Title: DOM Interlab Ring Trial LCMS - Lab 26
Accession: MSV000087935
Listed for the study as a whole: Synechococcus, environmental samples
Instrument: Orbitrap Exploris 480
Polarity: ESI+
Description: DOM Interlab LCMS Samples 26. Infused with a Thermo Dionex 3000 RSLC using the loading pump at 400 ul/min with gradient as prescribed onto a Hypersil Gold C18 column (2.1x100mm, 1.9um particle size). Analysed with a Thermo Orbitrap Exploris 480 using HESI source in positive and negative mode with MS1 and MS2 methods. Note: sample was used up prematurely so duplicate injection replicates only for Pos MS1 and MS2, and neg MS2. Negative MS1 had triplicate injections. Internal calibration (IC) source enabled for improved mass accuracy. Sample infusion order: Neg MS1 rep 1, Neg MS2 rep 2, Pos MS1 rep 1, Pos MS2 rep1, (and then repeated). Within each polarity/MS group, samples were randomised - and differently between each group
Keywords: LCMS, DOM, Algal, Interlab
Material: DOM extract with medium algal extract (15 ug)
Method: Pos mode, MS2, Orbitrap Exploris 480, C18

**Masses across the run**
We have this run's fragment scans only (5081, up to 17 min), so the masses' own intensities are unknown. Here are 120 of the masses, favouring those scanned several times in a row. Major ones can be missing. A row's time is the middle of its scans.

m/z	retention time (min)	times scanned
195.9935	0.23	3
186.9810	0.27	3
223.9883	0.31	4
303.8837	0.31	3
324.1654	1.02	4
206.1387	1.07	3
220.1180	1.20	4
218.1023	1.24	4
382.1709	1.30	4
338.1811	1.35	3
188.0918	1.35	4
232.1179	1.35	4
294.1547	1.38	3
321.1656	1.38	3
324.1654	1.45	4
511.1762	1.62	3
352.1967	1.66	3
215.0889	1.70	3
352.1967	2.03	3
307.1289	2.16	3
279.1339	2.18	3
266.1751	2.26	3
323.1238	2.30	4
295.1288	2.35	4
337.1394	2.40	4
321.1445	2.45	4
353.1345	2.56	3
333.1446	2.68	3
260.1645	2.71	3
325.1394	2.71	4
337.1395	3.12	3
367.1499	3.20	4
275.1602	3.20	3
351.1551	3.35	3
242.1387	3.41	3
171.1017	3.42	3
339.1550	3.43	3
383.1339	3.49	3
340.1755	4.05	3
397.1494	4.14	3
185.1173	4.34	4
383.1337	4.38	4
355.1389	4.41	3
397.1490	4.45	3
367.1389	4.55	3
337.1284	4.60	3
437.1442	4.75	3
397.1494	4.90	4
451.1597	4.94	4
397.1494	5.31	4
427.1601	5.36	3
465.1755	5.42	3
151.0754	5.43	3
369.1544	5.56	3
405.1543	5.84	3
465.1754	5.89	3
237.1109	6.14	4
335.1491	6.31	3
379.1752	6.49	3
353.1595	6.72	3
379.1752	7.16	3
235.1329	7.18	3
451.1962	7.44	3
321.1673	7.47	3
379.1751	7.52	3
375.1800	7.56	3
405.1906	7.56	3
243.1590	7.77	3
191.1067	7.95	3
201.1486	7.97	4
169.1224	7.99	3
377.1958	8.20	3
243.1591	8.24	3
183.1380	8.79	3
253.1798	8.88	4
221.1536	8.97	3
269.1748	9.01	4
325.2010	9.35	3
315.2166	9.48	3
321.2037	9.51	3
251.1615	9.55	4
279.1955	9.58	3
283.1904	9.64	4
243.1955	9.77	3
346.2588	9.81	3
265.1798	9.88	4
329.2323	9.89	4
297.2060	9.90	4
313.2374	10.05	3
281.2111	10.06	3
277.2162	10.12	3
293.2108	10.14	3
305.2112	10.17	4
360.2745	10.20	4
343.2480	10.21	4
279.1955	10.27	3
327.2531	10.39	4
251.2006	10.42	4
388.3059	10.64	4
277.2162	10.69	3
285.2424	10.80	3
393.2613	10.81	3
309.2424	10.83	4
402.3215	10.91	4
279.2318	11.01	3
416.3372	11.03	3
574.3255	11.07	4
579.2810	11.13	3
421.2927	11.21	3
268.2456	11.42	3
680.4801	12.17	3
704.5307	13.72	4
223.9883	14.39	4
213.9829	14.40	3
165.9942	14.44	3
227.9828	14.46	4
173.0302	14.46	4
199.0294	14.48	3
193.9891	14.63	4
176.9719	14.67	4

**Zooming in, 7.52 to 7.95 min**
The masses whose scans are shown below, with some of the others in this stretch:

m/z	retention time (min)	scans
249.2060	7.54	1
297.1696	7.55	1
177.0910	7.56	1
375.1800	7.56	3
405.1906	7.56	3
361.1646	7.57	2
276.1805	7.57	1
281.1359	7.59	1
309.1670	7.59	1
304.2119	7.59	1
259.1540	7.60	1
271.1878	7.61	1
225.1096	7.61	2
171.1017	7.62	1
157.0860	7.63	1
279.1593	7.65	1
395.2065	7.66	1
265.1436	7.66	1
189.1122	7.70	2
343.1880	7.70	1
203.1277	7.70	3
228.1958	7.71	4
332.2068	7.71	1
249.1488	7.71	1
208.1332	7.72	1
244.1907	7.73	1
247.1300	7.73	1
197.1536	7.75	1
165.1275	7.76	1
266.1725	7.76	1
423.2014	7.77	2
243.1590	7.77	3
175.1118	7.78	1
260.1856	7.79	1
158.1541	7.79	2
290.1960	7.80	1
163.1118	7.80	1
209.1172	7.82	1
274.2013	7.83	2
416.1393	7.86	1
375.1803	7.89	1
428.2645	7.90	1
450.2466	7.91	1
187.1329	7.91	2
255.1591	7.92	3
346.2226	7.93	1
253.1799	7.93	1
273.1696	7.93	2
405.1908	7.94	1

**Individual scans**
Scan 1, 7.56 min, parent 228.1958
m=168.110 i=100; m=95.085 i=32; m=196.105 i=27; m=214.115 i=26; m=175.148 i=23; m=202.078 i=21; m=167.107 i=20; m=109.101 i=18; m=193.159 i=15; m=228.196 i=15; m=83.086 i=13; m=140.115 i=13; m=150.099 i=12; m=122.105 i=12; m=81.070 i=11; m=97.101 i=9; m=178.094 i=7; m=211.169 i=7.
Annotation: C13H26NO2+; most likely C13H22O2 as [M+NH4]+. No structure assigned. Some main peaks are unassigned, so the spectrum may be mixed.

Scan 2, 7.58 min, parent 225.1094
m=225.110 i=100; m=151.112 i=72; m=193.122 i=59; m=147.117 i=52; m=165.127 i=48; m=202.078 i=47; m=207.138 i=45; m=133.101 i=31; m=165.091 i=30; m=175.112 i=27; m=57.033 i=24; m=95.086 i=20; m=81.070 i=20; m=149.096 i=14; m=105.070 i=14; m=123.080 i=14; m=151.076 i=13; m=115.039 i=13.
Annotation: C10H18NaO4+; most likely C10H18O4 as [M+Na]+. No structure assigned. Confidence 0.73.
Annotated peaks:
- m/z 225.110 C10H18NaO4+ precursor
- m/z 165.091 C10H13O2+
- m/z 151.112 C10H15O+
- m/z 151.076 C9H11O2+
- m/z 149.096 C10H13O+
- m/z 133.101 C10H13+
- m/z 123.080 C8H11O+
- m/z 115.039 C5H7O3+
- m/z 105.070 C8H9+
- m/z 95.086 C7H11+
- m/z 81.070 C6H9+
- m/z 57.033 C3H5O+

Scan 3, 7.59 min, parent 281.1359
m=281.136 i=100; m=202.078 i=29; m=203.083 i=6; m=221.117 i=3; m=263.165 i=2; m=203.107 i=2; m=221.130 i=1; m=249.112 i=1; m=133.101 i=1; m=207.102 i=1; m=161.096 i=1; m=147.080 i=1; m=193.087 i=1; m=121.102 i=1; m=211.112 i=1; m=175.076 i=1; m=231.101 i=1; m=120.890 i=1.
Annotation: The ion is C13H22NaO5+. This ion alone may not settle the call.

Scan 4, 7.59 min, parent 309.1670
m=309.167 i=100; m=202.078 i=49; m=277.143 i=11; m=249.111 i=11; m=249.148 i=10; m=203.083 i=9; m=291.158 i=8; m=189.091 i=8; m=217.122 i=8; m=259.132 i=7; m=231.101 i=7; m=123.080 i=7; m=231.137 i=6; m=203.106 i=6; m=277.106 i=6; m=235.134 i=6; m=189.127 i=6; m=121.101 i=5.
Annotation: Fragments with one fitting formula: 123.080 C8H11O+, 121.101 C9H13+. Formula: undetermined. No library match.

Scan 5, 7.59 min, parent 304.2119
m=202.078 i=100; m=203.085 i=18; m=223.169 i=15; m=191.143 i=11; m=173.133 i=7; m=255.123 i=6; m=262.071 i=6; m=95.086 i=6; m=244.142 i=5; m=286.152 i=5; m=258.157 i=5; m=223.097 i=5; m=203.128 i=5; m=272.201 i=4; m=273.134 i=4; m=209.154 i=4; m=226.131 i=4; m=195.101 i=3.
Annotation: Fragments with one fitting formula: 95.086 C7H11+. Formula: undetermined. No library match.

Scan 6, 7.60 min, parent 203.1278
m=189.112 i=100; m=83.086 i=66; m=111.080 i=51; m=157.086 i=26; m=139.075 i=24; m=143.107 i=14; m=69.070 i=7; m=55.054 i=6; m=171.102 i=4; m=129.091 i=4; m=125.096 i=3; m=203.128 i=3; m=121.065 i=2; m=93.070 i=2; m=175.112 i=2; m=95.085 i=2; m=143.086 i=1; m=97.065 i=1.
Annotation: C10H19O4+; most likely C10H18O4 as [M+H]+. No structure assigned. Confidence 0.99. Class: Fatty Acyls.
Annotated peaks:
- m/z 203.128 C10H19O4+ precursor
- m/z 189.112 C9H17O4+
- m/z 171.102 C9H15O3+
- m/z 157.086 C8H13O3+
- m/z 143.107 C8H15O2+
- m/z 139.075 C8H11O2+
- m/z 129.091 C7H13O2+
- m/z 111.080 C7H11O+
- m/z 83.086 C6H11+
- m/z 69.070 C5H9+
- m/z 55.054 C4H7+
Chance of each structure for C10H18O4 [M+H]+:
- 8-ethoxy-8-oxooctanoic acid, CCOC(=O)CCCCCCC(=O)O 0.18
- Dimethyl suberate, COC(=O)CCCCCCC(=O)OC 0.13
- Sebacic acid, O=C(O)CCCCCCCCC(=O)O 0.09
- COC(=O)CCCCCCCC(=O)O 0.08
- not listed 0.52

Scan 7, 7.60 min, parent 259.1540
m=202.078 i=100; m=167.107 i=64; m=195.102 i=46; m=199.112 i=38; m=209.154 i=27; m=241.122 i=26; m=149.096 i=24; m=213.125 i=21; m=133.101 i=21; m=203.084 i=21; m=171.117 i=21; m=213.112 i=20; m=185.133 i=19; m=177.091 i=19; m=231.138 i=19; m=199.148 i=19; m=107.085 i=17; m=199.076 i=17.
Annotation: The ion is C13H23O5+. This ion alone may not settle the call.

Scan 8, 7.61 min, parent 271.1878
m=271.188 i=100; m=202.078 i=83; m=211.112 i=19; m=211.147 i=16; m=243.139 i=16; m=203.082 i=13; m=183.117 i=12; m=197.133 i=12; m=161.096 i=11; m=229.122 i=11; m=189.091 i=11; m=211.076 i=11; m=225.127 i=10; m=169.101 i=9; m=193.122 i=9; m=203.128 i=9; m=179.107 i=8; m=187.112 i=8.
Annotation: The ion is C13H28NaO4+. This ion alone may not settle the call.

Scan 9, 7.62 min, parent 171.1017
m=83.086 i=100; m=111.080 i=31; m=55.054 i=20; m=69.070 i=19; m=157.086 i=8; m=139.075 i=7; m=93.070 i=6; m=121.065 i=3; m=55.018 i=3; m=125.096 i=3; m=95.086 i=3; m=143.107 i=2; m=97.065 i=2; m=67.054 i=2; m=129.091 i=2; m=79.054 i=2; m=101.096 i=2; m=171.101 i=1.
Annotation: The ion is C9H15O3+. Confidence 1.00.
Annotated peaks:
- m/z 171.101 C9H15O3+ precursor
- m/z 157.086 C8H13O3+
- m/z 139.075 C8H11O2+
- m/z 111.080 C7H11O+
- m/z 93.070 C7H9+
- m/z 83.086 C6H11+
- m/z 69.070 C5H9+
- m/z 55.054 C4H7+

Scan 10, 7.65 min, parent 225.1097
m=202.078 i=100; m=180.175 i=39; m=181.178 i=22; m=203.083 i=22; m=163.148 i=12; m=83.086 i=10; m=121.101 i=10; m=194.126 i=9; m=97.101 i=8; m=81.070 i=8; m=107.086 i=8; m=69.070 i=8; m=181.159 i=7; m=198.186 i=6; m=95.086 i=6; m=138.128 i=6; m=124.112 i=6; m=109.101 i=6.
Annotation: Tentative composition C10H18NaO4+. This scan alone may not settle the call. Some main peaks are unassigned, so the spectrum may be mixed.

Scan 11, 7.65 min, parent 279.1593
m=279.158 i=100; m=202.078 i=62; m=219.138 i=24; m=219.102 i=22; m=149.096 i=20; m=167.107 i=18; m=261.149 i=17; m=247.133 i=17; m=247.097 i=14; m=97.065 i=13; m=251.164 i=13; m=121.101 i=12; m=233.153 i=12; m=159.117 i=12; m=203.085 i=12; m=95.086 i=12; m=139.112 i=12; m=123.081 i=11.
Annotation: The ion is C16H23O4+. Confidence 1.00.
Annotated peaks:
- m/z 279.158 C16H23O4+ precursor
- m/z 261.149 C16H21O3+
- m/z 251.164 C15H23O3+
- m/z 247.133 C15H19O3+
- m/z 233.153 C15H21O2+
- m/z 219.138 C14H19O2+
- m/z 219.102 C13H15O3+
- m/z 167.107 C10H15O2+
- m/z 159.117 C12H15+
- m/z 149.096 C10H13O+
- m/z 139.112 C9H15O+
- m/z 123.081 C8H11O+
- m/z 121.101 C9H13+
- m/z 97.065 C6H9O+
- m/z 95.086 C7H11+

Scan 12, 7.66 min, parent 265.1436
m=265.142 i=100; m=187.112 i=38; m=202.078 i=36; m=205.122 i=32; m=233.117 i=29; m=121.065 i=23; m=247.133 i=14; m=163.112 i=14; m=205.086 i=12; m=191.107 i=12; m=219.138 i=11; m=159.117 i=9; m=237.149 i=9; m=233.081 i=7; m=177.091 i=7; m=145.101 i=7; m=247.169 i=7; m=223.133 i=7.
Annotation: The ion is C15H21O4+. Confidence 1.00.
Annotated peaks:
- m/z 265.142 C15H21O4+ precursor
- m/z 247.133 C15H19O3+
- m/z 237.149 C14H21O3+
- m/z 233.117 C14H17O3+
- m/z 223.133 C13H19O3+
- m/z 219.138 C14H19O2+
- m/z 205.122 C13H17O2+
- m/z 205.086 C12H13O3+
- m/z 191.107 C12H15O2+
- m/z 187.112 C13H15O+
- m/z 177.091 C11H13O2+
- m/z 163.112 C11H15O+
- m/z 159.117 C12H15+
- m/z 145.101 C11H13+
- m/z 121.065 C8H9O+

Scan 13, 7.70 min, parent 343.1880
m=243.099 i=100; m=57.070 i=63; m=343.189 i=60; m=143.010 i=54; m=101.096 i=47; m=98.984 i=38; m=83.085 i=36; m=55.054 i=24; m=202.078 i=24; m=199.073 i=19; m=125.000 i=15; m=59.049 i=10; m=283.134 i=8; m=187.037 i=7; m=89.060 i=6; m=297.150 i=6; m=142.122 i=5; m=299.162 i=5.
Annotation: C14H32O7P+; most likely C14H31O7P as [M+H]+. No structure assigned. Confidence 0.93. Class: Organic phosphoric acids and derivatives.
Annotated peaks:
- m/z 343.189 C14H32O7P+ precursor
- m/z 299.162 C12H28O6P+
- m/z 243.099 C8H20O6P+
- m/z 199.073 C6H16O5P+
- m/z 187.037 C4H12O6P+
- m/z 143.010 C2H8O5P+
- m/z 125.000 C2H6O4P+
- m/z 101.096 C6H13O+
- m/z 98.984 H4O4P+
- m/z 89.060 C4H9O2+
- m/z 83.085 C6H11+
- m/z 59.049 C3H7O+
- m/z 57.070 C4H9+
- m/z 55.054 C4H7+

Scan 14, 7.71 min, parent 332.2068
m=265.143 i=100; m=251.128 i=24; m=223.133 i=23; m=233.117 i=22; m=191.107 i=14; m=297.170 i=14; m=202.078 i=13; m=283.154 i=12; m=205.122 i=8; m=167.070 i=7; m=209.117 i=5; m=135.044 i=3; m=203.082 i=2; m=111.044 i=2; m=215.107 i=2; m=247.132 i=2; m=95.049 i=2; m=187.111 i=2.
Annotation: C16H30NO6+; most likely C16H26O6 as [M+NH4]+. No structure assigned. Confidence 0.99.
Annotated peaks:
- m/z 297.170 C16H25O5+
- m/z 283.154 C15H23O5+
- m/z 265.143 C15H21O4+
- m/z 251.128 C14H19O4+
- m/z 233.117 C14H17O3+
- m/z 223.133 C13H19O3+
- m/z 205.122 C13H17O2+
- m/z 167.070 C9H11O3+

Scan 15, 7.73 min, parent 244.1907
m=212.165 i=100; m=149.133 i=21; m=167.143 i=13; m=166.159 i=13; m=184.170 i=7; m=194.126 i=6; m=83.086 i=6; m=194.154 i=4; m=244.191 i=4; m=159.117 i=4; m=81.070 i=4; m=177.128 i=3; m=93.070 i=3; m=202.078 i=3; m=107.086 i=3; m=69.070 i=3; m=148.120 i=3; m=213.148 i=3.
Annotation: C13H26NO3+; most likely C13H25NO3 as [M+H]+. No structure assigned. Confidence 0.98. Class: Fatty Acyls.
Annotated peaks:
- m/z 244.191 C13H26NO3+ precursor
- m/z 212.165 C12H22NO2+
- m/z 194.154 C12H20NO+
- m/z 184.170 C11H22NO+
- m/z 167.143 C11H19O+
- m/z 166.159 C11H20N+
- m/z 159.117 C12H15+
- m/z 149.133 C11H17+
- m/z 83.086 C6H11+

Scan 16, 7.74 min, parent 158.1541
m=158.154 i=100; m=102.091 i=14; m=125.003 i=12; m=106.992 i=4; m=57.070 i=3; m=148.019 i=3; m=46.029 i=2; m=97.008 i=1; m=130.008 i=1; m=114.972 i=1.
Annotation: C9H20NO+; most likely C9H19NO as [M+H]+. No structure assigned. Confidence 0.83.
Annotated peaks:
- m/z 158.154 C9H20NO+ precursor
- m/z 102.091 C5H12NO+
- m/z 57.070 C4H9+
- m/z 46.029 CH4NO+

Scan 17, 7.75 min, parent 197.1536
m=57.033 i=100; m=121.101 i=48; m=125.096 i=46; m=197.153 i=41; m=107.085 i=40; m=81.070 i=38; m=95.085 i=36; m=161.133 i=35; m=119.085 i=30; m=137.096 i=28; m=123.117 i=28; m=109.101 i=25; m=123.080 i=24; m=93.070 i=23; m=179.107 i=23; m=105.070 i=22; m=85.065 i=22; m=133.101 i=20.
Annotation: The ion is C12H21O2+. Confidence 0.99.
Annotated peaks:
- m/z 197.153 C12H21O2+ precursor
- m/z 161.133 C12H17+
- m/z 137.096 C9H13O+
- m/z 133.101 C10H13+
- m/z 125.096 C8H13O+
- m/z 123.117 C9H15+
- m/z 123.080 C8H11O+
- m/z 121.101 C9H13+
- m/z 119.085 C9H11+
- m/z 109.101 C8H13+
- m/z 107.085 C8H11+
- m/z 105.070 C8H9+
- m/z 95.085 C7H11+
- m/z 93.070 C7H9+
- m/z 85.065 C5H9O+
- m/z 81.070 C6H9+
- m/z 57.033 C3H5O+

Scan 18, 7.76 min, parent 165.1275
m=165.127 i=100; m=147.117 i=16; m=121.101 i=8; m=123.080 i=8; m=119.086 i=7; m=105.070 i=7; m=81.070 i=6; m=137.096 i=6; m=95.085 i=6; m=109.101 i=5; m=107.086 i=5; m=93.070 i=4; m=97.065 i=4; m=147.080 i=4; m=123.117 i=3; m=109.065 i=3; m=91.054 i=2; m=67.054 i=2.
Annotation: The ion is C11H17O+. Confidence 1.00. Class: Organooxygen compounds.
Annotated peaks:
- m/z 165.127 C11H17O+ precursor
- m/z 147.117 C11H15+
- m/z 137.096 C9H13O+
- m/z 123.117 C9H15+
- m/z 123.080 C8H11O+
- m/z 121.101 C9H13+
- m/z 119.086 C9H11+
- m/z 109.101 C8H13+
- m/z 109.065 C7H9O+
- m/z 107.086 C8H11+
- m/z 105.070 C8H9+
- m/z 97.065 C6H9O+
- m/z 95.085 C7H11+
- m/z 93.070 C7H9+
- m/z 91.054 C7H7+
- m/z 81.070 C6H9+
- m/z 67.054 C5H7+

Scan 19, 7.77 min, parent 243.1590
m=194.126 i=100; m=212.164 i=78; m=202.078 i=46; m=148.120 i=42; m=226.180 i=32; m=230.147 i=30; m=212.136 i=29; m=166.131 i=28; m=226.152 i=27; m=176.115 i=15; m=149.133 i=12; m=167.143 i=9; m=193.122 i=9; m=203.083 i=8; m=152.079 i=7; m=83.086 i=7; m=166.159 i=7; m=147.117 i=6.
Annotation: The ion is C13H23O4+. This scan alone may not settle the call. Some main peaks are unassigned, so the spectrum may be mixed.

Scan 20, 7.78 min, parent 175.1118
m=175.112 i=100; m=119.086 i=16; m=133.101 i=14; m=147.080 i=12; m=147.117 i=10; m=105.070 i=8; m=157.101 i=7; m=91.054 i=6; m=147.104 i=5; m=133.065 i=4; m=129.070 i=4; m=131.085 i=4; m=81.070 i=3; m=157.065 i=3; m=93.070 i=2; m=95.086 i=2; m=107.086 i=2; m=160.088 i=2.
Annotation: The ion is C12H15O+. Confidence 1.00.
Annotated peaks:
- m/z 175.112 C12H15O+ precursor
- m/z 157.101 C12H13+
- m/z 147.117 C11H15+
- m/z 147.080 C10H11O+
- m/z 133.101 C10H13+
- m/z 133.065 C9H9O+
- m/z 131.085 C10H11+
- m/z 129.070 C10H9+
- m/z 119.086 C9H11+
- m/z 107.086 C8H11+
- m/z 105.070 C8H9+
- m/z 95.086 C7H11+
- m/z 93.070 C7H9+
- m/z 91.054 C7H7+
- m/z 81.070 C6H9+

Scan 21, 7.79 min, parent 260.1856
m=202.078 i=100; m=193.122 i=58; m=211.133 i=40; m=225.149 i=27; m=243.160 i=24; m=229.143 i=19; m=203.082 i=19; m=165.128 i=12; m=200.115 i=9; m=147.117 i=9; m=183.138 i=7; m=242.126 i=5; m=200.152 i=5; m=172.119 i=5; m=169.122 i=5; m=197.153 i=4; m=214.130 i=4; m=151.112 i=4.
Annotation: C13H26NO4+; most likely C13H22O4 as [M+NH4]+. No structure assigned. Confidence 0.98.
Annotated peaks:
- m/z 243.160 C13H23O4+
- m/z 229.143 C12H21O4+
- m/z 225.149 C13H21O3+
- m/z 211.133 C12H19O3+
- m/z 197.153 C12H21O2+
- m/z 193.122 C12H17O2+
- m/z 183.138 C11H19O2+
- m/z 169.122 C10H17O2+
- m/z 165.128 C11H17O+
- m/z 151.112 C10H15O+
- m/z 147.117 C11H15+

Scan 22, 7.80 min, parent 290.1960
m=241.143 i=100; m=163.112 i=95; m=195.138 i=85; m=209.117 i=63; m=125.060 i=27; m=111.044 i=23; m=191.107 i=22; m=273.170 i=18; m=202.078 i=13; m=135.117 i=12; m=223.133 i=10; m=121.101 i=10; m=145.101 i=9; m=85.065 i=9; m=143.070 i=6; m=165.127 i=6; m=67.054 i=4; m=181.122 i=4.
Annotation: The ion is C14H28NO5+. Confidence 1.00.
Annotated peaks:
- m/z 273.170 C14H25O5+
- m/z 241.143 C13H21O4+
- m/z 223.133 C13H19O3+
- m/z 209.117 C12H17O3+
- m/z 195.138 C12H19O2+
- m/z 191.107 C12H15O2+
- m/z 165.127 C11H17O+
- m/z 163.112 C11H15O+
- m/z 145.101 C11H13+
- m/z 143.070 C7H11O3+
- m/z 135.117 C10H15+
- m/z 125.060 C7H9O2+
- m/z 121.101 C9H13+
- m/z 111.044 C6H7O2+
- m/z 85.065 C5H9O+
- m/z 67.054 C5H7+

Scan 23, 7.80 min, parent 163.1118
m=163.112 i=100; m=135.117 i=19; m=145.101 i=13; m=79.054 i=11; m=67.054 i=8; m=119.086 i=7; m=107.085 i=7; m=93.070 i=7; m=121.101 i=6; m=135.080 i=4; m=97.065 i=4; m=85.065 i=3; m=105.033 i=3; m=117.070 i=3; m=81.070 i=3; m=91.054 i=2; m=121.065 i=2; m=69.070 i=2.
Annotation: The ion is C11H15O+. Confidence 1.00.
Annotated peaks:
- m/z 163.112 C11H15O+ precursor
- m/z 145.101 C11H13+
- m/z 135.117 C10H15+
- m/z 135.080 C9H11O+
- m/z 121.101 C9H13+
- m/z 121.065 C8H9O+
- m/z 119.086 C9H11+
- m/z 117.070 C9H9+
- m/z 107.085 C8H11+
- m/z 105.033 C7H5O+
- m/z 97.065 C6H9O+
- m/z 93.070 C7H9+
- m/z 91.054 C7H7+
- m/z 85.065 C5H9O+
- m/z 81.070 C6H9+
- m/z 79.054 C6H7+
- m/z 69.070 C5H9+
- m/z 67.054 C5H7+

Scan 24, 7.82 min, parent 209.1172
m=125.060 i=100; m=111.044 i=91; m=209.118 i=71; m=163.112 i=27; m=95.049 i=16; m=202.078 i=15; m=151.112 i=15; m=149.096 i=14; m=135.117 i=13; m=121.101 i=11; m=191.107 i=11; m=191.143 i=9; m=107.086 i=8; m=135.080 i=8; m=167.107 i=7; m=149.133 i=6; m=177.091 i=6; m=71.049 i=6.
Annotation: The ion is C12H17O3+. Confidence 1.00.
Annotated peaks:
- m/z 209.118 C12H17O3+ precursor
- m/z 191.107 C12H15O2+
- m/z 177.091 C11H13O2+
- m/z 167.107 C10H15O2+
- m/z 163.112 C11H15O+
- m/z 151.112 C10H15O+
- m/z 149.096 C10H13O+
- m/z 135.117 C10H15+
- m/z 135.080 C9H11O+
- m/z 125.060 C7H9O2+
- m/z 121.101 C9H13+
- m/z 111.044 C6H7O2+
- m/z 107.086 C8H11+
- m/z 95.049 C6H7O+
- m/z 71.049 C4H7O+

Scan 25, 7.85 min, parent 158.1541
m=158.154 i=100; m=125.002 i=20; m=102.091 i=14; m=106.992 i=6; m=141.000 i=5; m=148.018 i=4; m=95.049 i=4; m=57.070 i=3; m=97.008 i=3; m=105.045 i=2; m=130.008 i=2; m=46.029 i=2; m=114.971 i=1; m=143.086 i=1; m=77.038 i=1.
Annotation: C9H20NO+; most likely C9H19NO as [M+H]+. No structure assigned.

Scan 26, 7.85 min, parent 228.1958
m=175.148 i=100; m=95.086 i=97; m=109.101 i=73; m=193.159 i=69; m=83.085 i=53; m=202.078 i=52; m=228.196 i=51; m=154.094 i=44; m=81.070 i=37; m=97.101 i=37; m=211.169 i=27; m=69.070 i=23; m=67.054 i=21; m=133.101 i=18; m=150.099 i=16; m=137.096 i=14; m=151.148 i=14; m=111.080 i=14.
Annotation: The ion is C13H26NO2+. Confidence 1.00. Class: Fatty Acyls.
Annotated peaks:
- m/z 228.196 C13H26NO2+ precursor
- m/z 211.169 C13H23O2+
- m/z 193.159 C13H21O+
- m/z 175.148 C13H19+
- m/z 151.148 C11H19+
- m/z 133.101 C10H13+
- m/z 111.080 C7H11O+
- m/z 109.101 C8H13+
- m/z 97.101 C7H13+
- m/z 95.086 C7H11+
- m/z 83.085 C6H11+
- m/z 81.070 C6H9+
- m/z 69.070 C5H9+
- m/z 67.054 C5H7+

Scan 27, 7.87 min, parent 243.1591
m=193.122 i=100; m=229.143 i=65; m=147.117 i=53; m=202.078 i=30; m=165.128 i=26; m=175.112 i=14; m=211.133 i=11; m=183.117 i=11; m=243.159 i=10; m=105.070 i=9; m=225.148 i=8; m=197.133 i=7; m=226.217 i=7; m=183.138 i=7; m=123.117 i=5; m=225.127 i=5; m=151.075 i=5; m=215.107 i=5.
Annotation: Elutes with scan 21, and the two masses fit one molecule, C13H22O4, as [M+NH4]+ there and [M+H]+ here. So this ion is probably C13H23O4+.
Annotated peaks:
- m/z 243.159 C13H23O4+ precursor
- m/z 229.143 C12H21O4+
- m/z 225.148 C13H21O3+
- m/z 211.133 C12H19O3+
- m/z 193.122 C12H17O2+
- m/z 183.138 C11H19O2+
- m/z 175.112 C12H15O+
- m/z 165.128 C11H17O+
- m/z 147.117 C11H15+
- m/z 123.117 C9H15+
- m/z 105.070 C8H9+

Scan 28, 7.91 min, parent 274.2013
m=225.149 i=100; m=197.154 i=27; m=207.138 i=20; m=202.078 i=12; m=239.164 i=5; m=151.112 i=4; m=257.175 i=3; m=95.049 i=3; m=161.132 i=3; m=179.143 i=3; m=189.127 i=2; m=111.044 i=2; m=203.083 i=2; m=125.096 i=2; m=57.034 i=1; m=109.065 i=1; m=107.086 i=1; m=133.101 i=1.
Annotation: C14H28NO4+; most likely C14H24O4 as [M+NH4]+. No structure assigned. Confidence 0.98.
Annotated peaks:
- m/z 239.164 C14H23O3+
- m/z 225.149 C13H21O3+
- m/z 207.138 C13H19O2+
- m/z 197.154 C12H21O2+

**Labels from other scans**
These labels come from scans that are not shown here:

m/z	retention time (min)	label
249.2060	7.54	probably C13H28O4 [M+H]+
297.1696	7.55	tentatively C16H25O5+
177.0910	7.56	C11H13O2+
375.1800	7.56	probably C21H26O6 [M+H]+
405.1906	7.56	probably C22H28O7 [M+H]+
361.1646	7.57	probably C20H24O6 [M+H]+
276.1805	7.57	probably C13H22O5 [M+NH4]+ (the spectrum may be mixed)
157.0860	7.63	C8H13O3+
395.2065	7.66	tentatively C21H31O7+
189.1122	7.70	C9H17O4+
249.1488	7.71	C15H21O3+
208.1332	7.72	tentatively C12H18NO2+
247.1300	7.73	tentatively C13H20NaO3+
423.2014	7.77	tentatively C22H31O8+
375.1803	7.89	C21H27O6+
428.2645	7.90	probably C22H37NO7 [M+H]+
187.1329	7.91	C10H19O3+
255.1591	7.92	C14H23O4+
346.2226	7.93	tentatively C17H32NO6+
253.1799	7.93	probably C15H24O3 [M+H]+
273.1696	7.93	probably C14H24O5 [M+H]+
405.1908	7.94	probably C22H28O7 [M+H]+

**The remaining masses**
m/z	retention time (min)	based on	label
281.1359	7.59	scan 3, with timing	probably [M+Na]+ of the molecule that gives 276.1805 (C13H22O5)
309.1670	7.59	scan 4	not assigned
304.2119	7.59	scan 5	not assigned
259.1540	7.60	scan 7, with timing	probably [M+H]+ of the molecule that gives 276.1805 (C13H22O5)
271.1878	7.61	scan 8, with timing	probably [M+Na]+ of the molecule that gives 249.2060 (C13H28O4)
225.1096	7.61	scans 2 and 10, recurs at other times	probably C10H18O4 [M+Na]+ (perhaps background, or a peak's tail)
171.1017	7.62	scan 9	C9H15O3+
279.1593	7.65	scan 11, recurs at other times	C16H23O4+ (perhaps background, or a peak's tail)
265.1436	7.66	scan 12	C15H21O4+
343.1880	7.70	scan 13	probably C14H31O7P [M+H]+
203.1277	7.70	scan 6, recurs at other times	probably C10H18O4 [M+H]+ (perhaps background, or a peak's tail)
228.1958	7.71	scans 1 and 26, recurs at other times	probably C13H22O2 [M+NH4]+ (the spectrum may be mixed) (perhaps background, or a peak's tail)
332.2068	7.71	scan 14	probably C16H26O6 [M+NH4]+
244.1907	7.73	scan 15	probably C13H25NO3 [M+H]+
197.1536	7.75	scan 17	C12H21O2+
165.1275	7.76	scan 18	C11H17O+
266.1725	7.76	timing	probably [M+Na]+ of the molecule that gives 244.1907 (C13H25NO3)
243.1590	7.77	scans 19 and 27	probably C13H22O4 [M+H]+
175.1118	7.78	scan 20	C12H15O+
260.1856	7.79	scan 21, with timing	probably [M+NH4]+ of the molecule that gives 243.1590 (C13H22O4)
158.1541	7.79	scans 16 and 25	probably C9H19NO [M+H]+
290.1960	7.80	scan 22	C14H28NO5+
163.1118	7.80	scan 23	C11H15O+
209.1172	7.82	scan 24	C12H17O3+
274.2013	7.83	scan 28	probably C14H24O4 [M+NH4]+
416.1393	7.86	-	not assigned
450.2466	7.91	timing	probably [M+Na]+ of the molecule that gives 428.2645 (C22H37NO7)

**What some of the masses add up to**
- At 7.54 min, 2 masses probably come from one molecule, C13H28O4: 249.2060 [M+H]+ and 271.1878 [M+Na]+.
- At 7.57 min, 3 masses probably come from one molecule, C13H22O5: 276.1805 [M+NH4]+, 259.1540 [M+H]+ and 281.1359 [M+Na]+.
- At 7.73 min, 2 masses probably come from one molecule, C13H25NO3: 244.1907 [M+H]+ and 266.1725 [M+Na]+.
- At 7.77 min, 2 masses probably come from one molecule, C13H22O4: 243.1590 [M+H]+ and 260.1856 [M+NH4]+.
- At 7.90 min, 2 masses probably come from one molecule, C22H37NO7: 428.2645 [M+H]+ and 450.2466 [M+Na]+.